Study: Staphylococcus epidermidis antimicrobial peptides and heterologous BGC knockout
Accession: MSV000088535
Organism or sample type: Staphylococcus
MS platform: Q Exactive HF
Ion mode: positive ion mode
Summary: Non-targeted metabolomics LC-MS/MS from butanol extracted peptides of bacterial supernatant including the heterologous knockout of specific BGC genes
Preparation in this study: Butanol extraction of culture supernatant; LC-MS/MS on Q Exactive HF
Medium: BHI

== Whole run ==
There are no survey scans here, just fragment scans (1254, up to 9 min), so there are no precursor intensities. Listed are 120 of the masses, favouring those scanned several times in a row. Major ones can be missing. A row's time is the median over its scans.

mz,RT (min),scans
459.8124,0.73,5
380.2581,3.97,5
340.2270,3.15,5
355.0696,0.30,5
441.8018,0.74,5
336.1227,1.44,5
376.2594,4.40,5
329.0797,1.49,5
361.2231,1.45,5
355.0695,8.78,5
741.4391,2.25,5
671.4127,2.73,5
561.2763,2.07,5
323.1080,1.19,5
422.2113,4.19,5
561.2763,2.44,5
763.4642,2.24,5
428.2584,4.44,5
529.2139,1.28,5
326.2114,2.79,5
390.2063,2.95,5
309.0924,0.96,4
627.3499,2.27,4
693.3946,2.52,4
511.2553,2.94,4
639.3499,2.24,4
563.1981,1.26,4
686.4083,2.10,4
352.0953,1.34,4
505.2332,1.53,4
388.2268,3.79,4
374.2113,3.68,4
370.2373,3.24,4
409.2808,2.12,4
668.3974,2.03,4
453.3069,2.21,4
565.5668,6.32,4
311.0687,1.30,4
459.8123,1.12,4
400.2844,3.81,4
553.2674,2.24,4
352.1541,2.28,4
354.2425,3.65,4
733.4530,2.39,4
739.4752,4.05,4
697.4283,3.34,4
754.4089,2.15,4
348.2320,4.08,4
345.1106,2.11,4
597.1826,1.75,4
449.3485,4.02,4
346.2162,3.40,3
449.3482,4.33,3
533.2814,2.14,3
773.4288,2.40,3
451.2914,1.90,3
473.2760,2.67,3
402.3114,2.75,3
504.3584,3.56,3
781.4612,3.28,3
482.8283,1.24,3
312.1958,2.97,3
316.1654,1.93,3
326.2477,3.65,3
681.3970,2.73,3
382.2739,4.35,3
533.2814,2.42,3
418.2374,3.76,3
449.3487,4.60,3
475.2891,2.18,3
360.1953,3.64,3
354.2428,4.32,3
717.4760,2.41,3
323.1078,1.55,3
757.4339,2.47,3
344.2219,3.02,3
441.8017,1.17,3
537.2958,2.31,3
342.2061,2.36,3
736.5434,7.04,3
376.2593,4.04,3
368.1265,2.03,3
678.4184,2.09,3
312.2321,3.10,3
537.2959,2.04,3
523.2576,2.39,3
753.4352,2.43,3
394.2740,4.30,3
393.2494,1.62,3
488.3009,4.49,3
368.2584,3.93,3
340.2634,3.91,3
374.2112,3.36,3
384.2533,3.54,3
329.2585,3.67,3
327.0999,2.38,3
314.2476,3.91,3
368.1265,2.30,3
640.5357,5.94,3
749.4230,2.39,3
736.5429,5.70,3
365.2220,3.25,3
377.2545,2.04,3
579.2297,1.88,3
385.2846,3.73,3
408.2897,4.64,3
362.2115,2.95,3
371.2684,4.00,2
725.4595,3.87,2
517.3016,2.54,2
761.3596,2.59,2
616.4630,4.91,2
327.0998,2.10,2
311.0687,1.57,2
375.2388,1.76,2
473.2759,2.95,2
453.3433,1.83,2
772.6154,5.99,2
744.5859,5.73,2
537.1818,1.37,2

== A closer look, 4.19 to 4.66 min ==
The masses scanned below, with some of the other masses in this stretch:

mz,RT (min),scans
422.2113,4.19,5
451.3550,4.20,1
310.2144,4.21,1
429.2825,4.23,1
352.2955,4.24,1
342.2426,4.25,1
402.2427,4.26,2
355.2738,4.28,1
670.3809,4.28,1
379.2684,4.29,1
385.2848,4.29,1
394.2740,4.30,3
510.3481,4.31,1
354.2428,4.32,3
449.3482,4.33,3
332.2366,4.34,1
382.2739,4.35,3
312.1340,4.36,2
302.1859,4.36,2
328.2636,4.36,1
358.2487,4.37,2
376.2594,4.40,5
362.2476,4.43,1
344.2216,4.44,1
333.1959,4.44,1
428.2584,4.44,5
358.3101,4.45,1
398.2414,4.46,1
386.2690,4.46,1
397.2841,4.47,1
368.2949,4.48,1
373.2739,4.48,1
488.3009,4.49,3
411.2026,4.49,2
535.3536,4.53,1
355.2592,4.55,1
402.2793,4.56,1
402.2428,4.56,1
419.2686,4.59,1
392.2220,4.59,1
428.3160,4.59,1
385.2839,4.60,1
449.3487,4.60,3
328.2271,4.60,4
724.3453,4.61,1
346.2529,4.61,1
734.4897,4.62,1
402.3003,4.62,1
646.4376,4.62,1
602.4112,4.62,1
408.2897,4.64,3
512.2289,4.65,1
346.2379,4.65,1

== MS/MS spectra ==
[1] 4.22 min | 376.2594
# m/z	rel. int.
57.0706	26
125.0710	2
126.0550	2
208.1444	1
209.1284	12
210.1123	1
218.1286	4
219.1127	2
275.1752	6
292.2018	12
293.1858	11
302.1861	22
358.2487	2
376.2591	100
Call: Likely CC(C)(C)C(=O)Nc1cc(NC(=O)C(C)(C)C)cc(NC(=O)C(C)(C)C)c1 (C21H33N3O3, [M+H]+). Likely class: Benzene and substituted derivatives.
Chance of each structure for C21H33N3O3 [M+H]+:
- CC(C)(C)C(=O)Nc1cc(NC(=O)C(C)(C)C)cc(NC(=O)C(C)(C)C)c1, p=0.75
- other, p=0.25
Peak formulas, by exact mass:
- 57.0706: C4H9+ (*C(C)(C)C)
- 125.0710: C6H9N2O+
- 126.0550: C6H8NO2+
- 208.1444: C11H18N3O+
- 209.1284: C11H17N2O2+
- 210.1123: C11H16NO3+
- 218.1286: C12H16N3O+
- 219.1127: C12H15N2O2+
- 275.1752: C16H23N2O2+ (*c1cc(NC(=O)C(C)(C)C)cc(NC(=O)C(C)(C)C)c1)
- 292.2018: C16H26N3O2+ (*Nc1cc(NC(=O)C(C)(C)C)cc(NC(=O)C(C)(C)C)c1)
- 293.1858: C16H25N2O3+ (loss of C5H9N)
- 376.2591: precursor

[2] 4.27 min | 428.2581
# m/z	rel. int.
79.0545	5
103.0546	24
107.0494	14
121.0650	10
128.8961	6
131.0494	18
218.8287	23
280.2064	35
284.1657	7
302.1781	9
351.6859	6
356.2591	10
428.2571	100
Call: By mass alone: 121.0650 C8H9O+, 107.0494 C7H7O+, 103.0546 C8H7+, 79.0545 C6H7+.

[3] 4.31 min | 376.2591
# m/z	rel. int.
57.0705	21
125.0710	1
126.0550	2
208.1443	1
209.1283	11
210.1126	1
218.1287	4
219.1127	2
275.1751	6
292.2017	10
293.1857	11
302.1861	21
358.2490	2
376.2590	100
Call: Likely CC(C)(C)C(=O)Nc1cc(NC(=O)C(C)(C)C)cc(NC(=O)C(C)(C)C)c1 (C21H33N3O3, [M+H]+).

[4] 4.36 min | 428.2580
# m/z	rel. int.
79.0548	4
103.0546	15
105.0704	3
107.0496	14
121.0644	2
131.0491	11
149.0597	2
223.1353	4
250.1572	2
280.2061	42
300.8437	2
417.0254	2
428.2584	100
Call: Tentative formulas, best first: C29H34NO2+ 0.67; C21H38N3O4S+ 0.33. If C29H34NO2+: fragment formulas: 280.2061 C20H26N+, 149.0597 C9H9O2+, 131.0491 C9H7O+, 121.0644 C8H9O+, 107.0496 C7H7O+, 105.0704 C8H9+, 103.0546 C8H7+, 79.0548 C6H7+.

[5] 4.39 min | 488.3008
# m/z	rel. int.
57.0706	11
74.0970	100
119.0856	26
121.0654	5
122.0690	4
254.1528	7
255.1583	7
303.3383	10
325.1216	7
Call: By mass alone: 121.0654 C8H9O+, 119.0856 C9H11+, 74.0970 C4H12N+.

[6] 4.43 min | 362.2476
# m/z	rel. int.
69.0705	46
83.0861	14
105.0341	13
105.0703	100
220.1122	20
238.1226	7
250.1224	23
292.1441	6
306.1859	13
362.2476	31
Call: Tentative composition C25H32NO+.
Peak formulas, by exact mass:
- 69.0705: C5H9+
- 83.0861: C6H11+
- 105.0341: C7H5O+
- 105.0703: C8H9+
- 220.1122: C16H14N+
- 238.1226: C16H16NO+
- 250.1224: C17H16NO+
- 306.1859: C21H24NO+ (loss of C4H8)
- 362.2476: precursor

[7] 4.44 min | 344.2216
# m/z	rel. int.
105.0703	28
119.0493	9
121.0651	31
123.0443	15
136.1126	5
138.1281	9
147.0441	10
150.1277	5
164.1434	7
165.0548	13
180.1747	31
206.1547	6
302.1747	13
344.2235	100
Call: Ion C21H30NO3+, likely [M+H]+ of C21H29NO3; structure open. Likely class: Carboxylic acids and derivatives.
Peak formulas, by exact mass:
- 105.0703: C8H9+
- 119.0493: C8H7O+
- 121.0651: C8H9O+
- 123.0443: C7H7O2+
- 136.1126: C9H14N+
- 138.1281: C9H16N+
- 147.0441: C9H7O2+
- 150.1277: C10H16N+
- 164.1434: C11H18N+
- 165.0548: C9H9O3+
- 180.1747: C12H22N+
- 206.1547: C13H20NO+
- 344.2235: precursor

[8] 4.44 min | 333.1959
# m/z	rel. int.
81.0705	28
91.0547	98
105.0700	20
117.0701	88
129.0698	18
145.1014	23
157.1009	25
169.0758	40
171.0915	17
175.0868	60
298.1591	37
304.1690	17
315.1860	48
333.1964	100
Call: Ion C22H25N2O+, likely [M+H]+ of C22H24N2O; structure open.
Peak formulas, by exact mass:
- 81.0705: C6H9+
- 91.0547: C7H7+
- 105.0700: C8H9+
- 117.0701: C9H9+
- 129.0698: C10H9+
- 145.1014: C11H13+
- 157.1009: C12H13+
- 169.0758: C11H9N2+
- 171.0915: C11H11N2+
- 175.0868: C10H11N2O+
- 298.1591: C22H20N+ (loss of H2O + NH3)
- 315.1860: C22H23N2+ (loss of H2O)
- 333.1964: precursor

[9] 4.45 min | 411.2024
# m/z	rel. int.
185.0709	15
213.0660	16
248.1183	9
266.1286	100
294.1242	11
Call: [M+H]+ of C22H26N4O4; probably CC(C)C(NC(=O)C(NC(=O)c1cc2c(cn1)[nH]c1ccccc12)C(C)C)C(=O)O or a near isomer. Likely class: Carboxylic acids and derivatives.
Peak formulas, by exact mass:
- 185.0709: C11H9N2O+
- 213.0660: C12H9N2O2+
- 248.1183: C16H14N3+
- 266.1286: C16H16N3O+
- 294.1242: C17H16N3O2+

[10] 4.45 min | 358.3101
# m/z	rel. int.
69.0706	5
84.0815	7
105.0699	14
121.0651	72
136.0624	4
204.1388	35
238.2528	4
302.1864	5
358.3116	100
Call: Tentatively N-[2-(4-hydroxyphenyl)ethyl]hexadecanamide, CCCCCCCCCCCCCCCC(=O)NCCc1ccc(O)cc1 or a related isomer (C24H41NO2, [M+H-H2O]+).
Peak formulas, by exact mass:
- 69.0706: C5H9+
- 84.0815: C5H10N+
- 105.0699: C8H9+
- 121.0651: C8H9O+
- 204.1388: C13H18NO+
- 238.2528: C16H32N+
- 358.3116: precursor

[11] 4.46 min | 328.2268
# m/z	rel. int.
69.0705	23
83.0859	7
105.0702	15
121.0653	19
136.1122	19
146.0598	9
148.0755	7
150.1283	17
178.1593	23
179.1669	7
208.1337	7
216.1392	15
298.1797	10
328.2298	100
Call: Ion C21H30NO2+, likely [M+H]+ of C21H29NO2; structure open.
Peak formulas, by exact mass:
- 69.0705: C5H9+
- 83.0859: C6H11+
- 105.0702: C8H9+
- 121.0653: C8H9O+
- 136.1122: C9H14N+
- 146.0598: C9H8NO+
- 148.0755: C9H10NO+
- 150.1283: C10H16N+
- 178.1593: C12H20N+
- 208.1337: C12H18NO2+
- 216.1392: C14H18NO+
- 328.2298: precursor

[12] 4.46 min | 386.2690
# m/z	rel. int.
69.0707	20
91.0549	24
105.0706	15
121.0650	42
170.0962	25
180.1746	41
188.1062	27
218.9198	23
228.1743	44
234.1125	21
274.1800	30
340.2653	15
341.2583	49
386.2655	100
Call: Neutral losses: CH2O2 to 340.2653. By mass alone: 121.0650 C8H9O+, 105.0706 C8H9+, 91.0549 C7H7+. Possible markers: 91.0549 (benzyl or tropylium).

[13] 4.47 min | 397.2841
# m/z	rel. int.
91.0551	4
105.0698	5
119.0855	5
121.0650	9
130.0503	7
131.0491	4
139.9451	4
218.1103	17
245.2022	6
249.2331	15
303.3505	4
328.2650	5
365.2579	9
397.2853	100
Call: Neutral losses: CH4O to 365.2579. By mass alone: 131.0491 C9H7O+, 130.0503 C5H8NO3+, 121.0650 C8H9O+, 119.0855 C9H11+, 105.0698 C8H9+.

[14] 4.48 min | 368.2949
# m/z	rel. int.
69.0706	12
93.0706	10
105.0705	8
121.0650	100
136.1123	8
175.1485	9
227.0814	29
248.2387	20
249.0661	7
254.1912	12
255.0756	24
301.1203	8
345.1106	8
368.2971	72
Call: Ion C25H38NO+, likely [M+H]+ of C25H37NO; structure open.
Peak formulas, by exact mass:
- 69.0706: C5H9+
- 93.0706: C7H9+
- 105.0705: C8H9+
- 121.0650: C8H9O+
- 136.1123: C9H14N+
- 175.1485: C13H19+
- 248.2387: C17H30N+
- 254.1912: C18H24N+
- 368.2971: precursor

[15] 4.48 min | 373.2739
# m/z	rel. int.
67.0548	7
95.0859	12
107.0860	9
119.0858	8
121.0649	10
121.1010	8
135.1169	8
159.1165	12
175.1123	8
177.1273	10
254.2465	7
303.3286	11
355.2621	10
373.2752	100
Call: [M+H-H2O]+ of C24H38O4; probably CC(CCC(=O)O)C1CCC2C3CC(=O)C4CC(O)CCC4(C)C3CCC12C or a near isomer.
Chance of each structure for C24H38O4 [M+H-H2O]+:
- CC(CCC(=O)O)C1CCC2C3CC(=O)C4CC(O)CCC4(C)C3CCC12C, p=0.50
- 3a,7k-chenodeoxy-cholic-acid, CC(CCC(=O)O)C1CCC2C3C(=O)CC4CC(O)CCC4(C)C3CCC12C, p=0.05
- other, p=0.45
Peak formulas, by exact mass:
- 67.0548: C5H7+
- 95.0859: C7H11+
- 107.0860: C8H11+
- 119.0858: C9H11+
- 121.0649: C8H9O+
- 121.1010: C9H13+
- 135.1169: C10H15+
- 159.1165: C12H15+
- 175.1123: C12H15O+
- 177.1273: C12H17O+
- 373.2752: precursor

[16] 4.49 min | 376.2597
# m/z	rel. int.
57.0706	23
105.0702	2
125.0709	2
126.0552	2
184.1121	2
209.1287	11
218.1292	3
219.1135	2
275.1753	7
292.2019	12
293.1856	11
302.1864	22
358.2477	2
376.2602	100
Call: Likely CC(C)(C)C(=O)Nc1cc(NC(=O)C(C)(C)C)cc(NC(=O)C(C)(C)C)c1 (C21H33N3O3, [M+H]+). Likely class: Benzene and substituted derivatives.
Chance of each structure for C21H33N3O3 [M+H]+:
- CC(C)(C)C(=O)Nc1cc(NC(=O)C(C)(C)C)cc(NC(=O)C(C)(C)C)c1, p=0.74
- other, p=0.26
Peak formulas, by exact mass:
- 57.0706: C4H9+ (*C(C)(C)C)
- 105.0702: C8H9+
- 125.0709: C6H9N2O+
- 126.0552: C6H8NO2+
- 184.1121: C13H14N+
- 209.1287: C11H17N2O2+
- 218.1292: C12H16N3O+
- 219.1135: C12H15N2O2+
- 275.1753: C16H23N2O2+ (*c1cc(NC(=O)C(C)(C)C)cc(NC(=O)C(C)(C)C)c1)
- 292.2019: C16H26N3O2+ (*Nc1cc(NC(=O)C(C)(C)C)cc(NC(=O)C(C)(C)C)c1)
- 302.1864: C17H24N3O2+ (loss of C4H10O)
- 376.2602: precursor

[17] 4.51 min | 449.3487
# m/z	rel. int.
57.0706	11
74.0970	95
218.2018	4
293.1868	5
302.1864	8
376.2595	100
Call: Tentative formulas, best first: C25H45N4O3+ 0.63. If right, neutral C25H44N4O3, [M+H]+. If C25H45N4O3+: fragment formulas: 376.2595 C21H34N3O3+, 293.1868 C16H25N2O3+, 74.0970 C4H12N+, 57.0706 C4H9+.

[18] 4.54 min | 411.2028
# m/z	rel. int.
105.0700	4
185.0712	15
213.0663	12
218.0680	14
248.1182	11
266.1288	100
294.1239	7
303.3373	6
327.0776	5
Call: [M+H]+ of C22H26N4O4; probably CC(C)C(NC(=O)C(NC(=O)c1cc2c(cn1)[nH]c1ccccc12)C(C)C)C(=O)O or a near isomer. Likely class: Carboxylic acids and derivatives.
Peak formulas, by exact mass:
- 105.0700: C8H9+
- 185.0712: C11H9N2O+
- 213.0663: C12H9N2O2+
- 248.1182: C16H14N3+
- 266.1288: C16H16N3O+
- 294.1239: C17H16N3O2+

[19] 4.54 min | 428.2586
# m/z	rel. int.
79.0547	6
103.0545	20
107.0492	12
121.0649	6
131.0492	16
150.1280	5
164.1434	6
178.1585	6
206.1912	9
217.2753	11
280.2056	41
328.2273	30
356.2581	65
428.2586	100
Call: By mass alone: 164.1434 C11H18N+, 150.1280 C10H16N+, 131.0492 C9H7O+, 121.0649 C8H9O+, 107.0492 C7H7O+, 103.0545 C8H7+, 79.0547 C6H7+.

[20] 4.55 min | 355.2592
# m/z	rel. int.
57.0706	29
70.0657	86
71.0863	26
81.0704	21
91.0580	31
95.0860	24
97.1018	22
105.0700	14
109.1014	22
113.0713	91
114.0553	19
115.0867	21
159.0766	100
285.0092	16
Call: The ion is C19H35N2O4+. Likely class: Carboxylic acids and derivatives.
Peak formulas, by exact mass:
- 57.0706: C4H9+
- 70.0657: C4H8N+
- 71.0863: C5H11+
- 81.0704: C6H9+
- 95.0860: C7H11+
- 97.1018: C7H13+
- 105.0700: C8H9+
- 109.1014: C8H13+
- 113.0713: C5H9N2O+
- 114.0553: C5H8NO2+
- 115.0867: C5H11N2O+
- 159.0766: C6H11N2O3+

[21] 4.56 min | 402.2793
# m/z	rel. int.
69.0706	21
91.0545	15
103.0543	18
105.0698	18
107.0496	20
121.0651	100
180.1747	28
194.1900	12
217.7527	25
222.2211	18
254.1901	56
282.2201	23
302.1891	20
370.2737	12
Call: By mass alone: 121.0651 C8H9O+, 107.0496 C7H7O+, 105.0698 C8H9+, 103.0543 C8H7+, 91.0545 C7H7+.

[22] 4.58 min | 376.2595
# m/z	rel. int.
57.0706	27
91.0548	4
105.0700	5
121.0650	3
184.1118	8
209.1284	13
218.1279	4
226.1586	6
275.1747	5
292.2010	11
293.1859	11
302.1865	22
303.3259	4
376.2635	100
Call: By mass alone: 121.0650 C8H9O+, 105.0700 C8H9+, 91.0548 C7H7+.

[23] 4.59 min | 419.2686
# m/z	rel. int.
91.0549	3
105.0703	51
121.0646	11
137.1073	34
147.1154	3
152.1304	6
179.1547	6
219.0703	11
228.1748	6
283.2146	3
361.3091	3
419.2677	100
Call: By mass alone: 137.1073 C8H13N2+, 105.0703 C8H9+. Tentative formulas, best first: C19H39N4O4S+ 0.14.

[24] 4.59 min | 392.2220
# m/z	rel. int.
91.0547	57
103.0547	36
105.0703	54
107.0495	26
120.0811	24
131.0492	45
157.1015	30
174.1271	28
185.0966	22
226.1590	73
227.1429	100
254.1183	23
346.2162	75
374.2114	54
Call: Tentative composition C25H30NO3+.
Peak formulas, by exact mass:
- 91.0547: C7H7+
- 103.0547: C8H7+
- 105.0703: C8H9+
- 107.0495: C7H7O+
- 120.0811: C8H10N+
- 131.0492: C9H7O+
- 157.1015: C12H13+
- 185.0966: C13H13O+
- 226.1590: C16H20N+
- 227.1429: C16H19O+
- 254.1183: C16H16NO2+
- 374.2114: C25H28NO2+ (loss of H2O)

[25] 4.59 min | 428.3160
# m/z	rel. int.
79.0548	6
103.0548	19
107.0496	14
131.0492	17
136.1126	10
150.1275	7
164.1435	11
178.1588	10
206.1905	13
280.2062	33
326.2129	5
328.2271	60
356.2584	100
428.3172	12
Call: The ion is C27H42NO3+.
Peak formulas, by exact mass:
- 79.0548: C6H7+
- 103.0548: C8H7+
- 107.0496: C7H7O+
- 131.0492: C9H7O+
- 136.1126: C9H14N+
- 150.1275: C10H16N+
- 164.1435: C11H18N+
- 178.1588: C12H20N+
- 206.1905: C14H24N+
- 280.2062: C20H26N+
- 326.2129: C21H28NO2+
- 328.2271: C21H30NO2+
- 356.2584: C23H34NO2+ (loss of C4H8O)
- 428.3172: precursor

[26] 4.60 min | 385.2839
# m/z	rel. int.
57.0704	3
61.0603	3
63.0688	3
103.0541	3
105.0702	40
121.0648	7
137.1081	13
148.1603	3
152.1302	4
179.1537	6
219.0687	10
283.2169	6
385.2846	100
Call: Tentative composition C24H37N2O2+. This scan alone may not settle the call.
Peak formulas, by exact mass:
- 57.0704: C4H9+
- 103.0541: C8H7+
- 105.0702: C8H9+
- 121.0648: C8H9O+
- 137.1081: C8H13N2+
- 283.2169: C19H27N2+
- 385.2846: precursor

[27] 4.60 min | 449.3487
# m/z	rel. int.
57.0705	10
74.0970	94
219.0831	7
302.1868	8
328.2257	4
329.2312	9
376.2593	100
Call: By mass alone: 74.0970 C4H12N+. Tentative formulas, best first: C25H45N4O3+ 0.33.

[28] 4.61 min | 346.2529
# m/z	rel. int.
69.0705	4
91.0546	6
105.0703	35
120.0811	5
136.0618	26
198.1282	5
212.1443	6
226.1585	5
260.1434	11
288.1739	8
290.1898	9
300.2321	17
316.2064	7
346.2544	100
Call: By mass alone: 136.0618 C5H6N5+, 120.0811 C8H10N+, 105.0703 C8H9+, 91.0546 C7H7+, 69.0705 C5H9+. Possible markers: 136.0618 (protonated adenine), 91.0546 (benzyl or tropylium).

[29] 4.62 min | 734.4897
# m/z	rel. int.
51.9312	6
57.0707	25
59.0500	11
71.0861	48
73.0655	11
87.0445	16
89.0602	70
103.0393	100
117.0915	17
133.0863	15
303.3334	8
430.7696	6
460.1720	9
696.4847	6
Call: [M+NH4]+ of C34H68O15; best candidate, uncertain: CCCCCCCCOCCOCCOCCOCCOCCOCCOCCOCCOCCOCCOCCOCCOCC(=O)O. Likely class: Carboxylic acids and derivatives.
Chance of each structure for C34H68O15 [M+NH4]+:
- CCCCCCCCOCCOCCOCCOCCOCCOCCOCCOCCOCCOCCOCCOCCOCC(=O)O, p=0.63
- other, p=0.37
Peak formulas, by exact mass:
- 57.0707: C4H9+
- 59.0500: C3H7O+
- 71.0861: C5H11+
- 73.0655: C4H9O+
- 87.0445: C4H7O2+
- 89.0602: C4H9O2+
- 103.0393: C4H7O3+
- 117.0915: C6H13O2+
- 133.0863: C6H13O3+

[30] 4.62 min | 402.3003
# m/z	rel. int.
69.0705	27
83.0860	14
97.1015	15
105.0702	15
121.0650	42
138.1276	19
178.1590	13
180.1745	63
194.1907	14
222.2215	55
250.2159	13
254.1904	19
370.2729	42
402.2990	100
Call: Ion C25H40NO3+, likely [M+H]+ of C25H39NO3; structure open.
Peak formulas, by exact mass:
- 69.0705: C5H9+
- 83.0860: C6H11+
- 97.1015: C7H13+
- 105.0702: C8H9+
- 121.0650: C8H9O+
- 138.1276: C9H16N+
- 178.1590: C12H20N+
- 180.1745: C12H22N+
- 194.1907: C13H24N+
- 222.2215: C15H28N+
- 254.1904: C18H24N+
- 402.2990: precursor

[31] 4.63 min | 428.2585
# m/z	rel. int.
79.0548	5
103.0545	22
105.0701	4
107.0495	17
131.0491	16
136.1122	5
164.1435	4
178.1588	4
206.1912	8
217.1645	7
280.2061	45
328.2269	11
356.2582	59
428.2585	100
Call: By mass alone: 164.1435 C11H18N+, 136.1122 C9H14N+, 131.0491 C9H7O+, 107.0495 C7H7O+, 105.0701 C8H9+, 103.0545 C8H7+, 79.0548 C6H7+.

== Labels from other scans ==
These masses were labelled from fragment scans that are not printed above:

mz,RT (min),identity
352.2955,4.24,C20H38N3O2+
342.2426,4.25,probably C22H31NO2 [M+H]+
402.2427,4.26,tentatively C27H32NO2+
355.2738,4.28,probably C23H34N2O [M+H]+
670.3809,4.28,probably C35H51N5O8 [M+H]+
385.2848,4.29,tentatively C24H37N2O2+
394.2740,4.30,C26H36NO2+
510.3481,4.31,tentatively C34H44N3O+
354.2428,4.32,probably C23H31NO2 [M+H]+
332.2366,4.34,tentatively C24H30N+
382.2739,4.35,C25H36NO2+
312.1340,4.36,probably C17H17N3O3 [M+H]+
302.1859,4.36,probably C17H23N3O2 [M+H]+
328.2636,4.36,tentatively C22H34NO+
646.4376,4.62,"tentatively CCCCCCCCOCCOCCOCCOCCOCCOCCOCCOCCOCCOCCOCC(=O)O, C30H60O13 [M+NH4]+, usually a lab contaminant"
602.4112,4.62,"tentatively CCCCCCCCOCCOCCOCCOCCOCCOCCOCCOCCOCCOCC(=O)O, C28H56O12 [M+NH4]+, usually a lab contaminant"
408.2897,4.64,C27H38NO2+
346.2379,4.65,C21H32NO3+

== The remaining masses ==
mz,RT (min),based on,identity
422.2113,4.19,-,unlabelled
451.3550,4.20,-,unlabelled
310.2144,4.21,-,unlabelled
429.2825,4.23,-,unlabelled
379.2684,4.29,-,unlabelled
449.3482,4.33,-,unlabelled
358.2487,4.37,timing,"probably [M+H-H2O]+ of the molecule that gives 376.2594 (C21H33N3O3), usually a lab contaminant"
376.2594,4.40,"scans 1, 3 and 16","likely CC(C)(C)C(=O)Nc1cc(NC(=O)C(C)(C)C)cc(NC(=O)C(C)(C)C)c1, C21H33N3O3 [M+H]+, usually a lab contaminant"
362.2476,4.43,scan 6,tentatively C25H32NO+
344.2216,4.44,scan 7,probably C21H29NO3 [M+H]+
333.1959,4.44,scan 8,probably C22H24N2O [M+H]+
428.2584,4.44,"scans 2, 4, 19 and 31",unlabelled
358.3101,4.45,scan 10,"tentatively N-[2-(4-hydroxyphenyl)ethyl]hexadecanamide or an isomer, C24H41NO2 [M+H-H2O]+"
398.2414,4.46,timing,"probably [M+Na]+ of the molecule that gives 376.2594 (C21H33N3O3), usually a lab contaminant"
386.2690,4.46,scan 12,unlabelled
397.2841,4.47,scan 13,unlabelled
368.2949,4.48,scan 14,probably C25H37NO [M+H]+
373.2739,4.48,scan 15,"likely CC(CCC(=O)O)C1CCC2C3CC(=O)C4CC(O)CCC4(C)C3CCC12C or an isomer, C24H38O4 [M+H-H2O]+"
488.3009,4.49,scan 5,unlabelled
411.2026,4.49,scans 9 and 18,"likely CC(C)C(NC(=O)C(NC(=O)c1cc2c(cn1)[nH]c1ccccc12)C(C)C)C(=O)O or an isomer, C22H26N4O4 [M+H]+"
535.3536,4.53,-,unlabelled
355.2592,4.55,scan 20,C19H35N2O4+
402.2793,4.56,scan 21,unlabelled
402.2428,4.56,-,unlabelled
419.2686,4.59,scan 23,unlabelled
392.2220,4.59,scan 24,tentatively C25H30NO3+
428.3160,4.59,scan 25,C27H42NO3+
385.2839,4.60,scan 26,tentatively C24H37N2O2+
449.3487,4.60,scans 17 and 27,unlabelled
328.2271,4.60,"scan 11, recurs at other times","probably C21H29NO2 [M+H]+ (perhaps background, or a peak's tail)"
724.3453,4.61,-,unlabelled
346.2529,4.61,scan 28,unlabelled
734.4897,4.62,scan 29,"tentatively CCCCCCCCOCCOCCOCCOCCOCCOCCOCCOCCOCCOCCOCCOCCOCC(=O)O, C34H68O15 [M+NH4]+, usually a lab contaminant"
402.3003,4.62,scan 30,probably C25H39NO3 [M+H]+
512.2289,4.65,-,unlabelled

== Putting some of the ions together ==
- At 4.40 min, 3 masses probably come from one molecule, likely CC(C)(C)C(=O)Nc1cc(NC(=O)C(C)(C)C)cc(NC(=O)C(C)(C)C)c1 (C21H33N3O3), usually a lab contaminant: 376.2594 [M+H]+, 398.2414 [M+Na]+ and 358.2487 [M+H-H2O]+.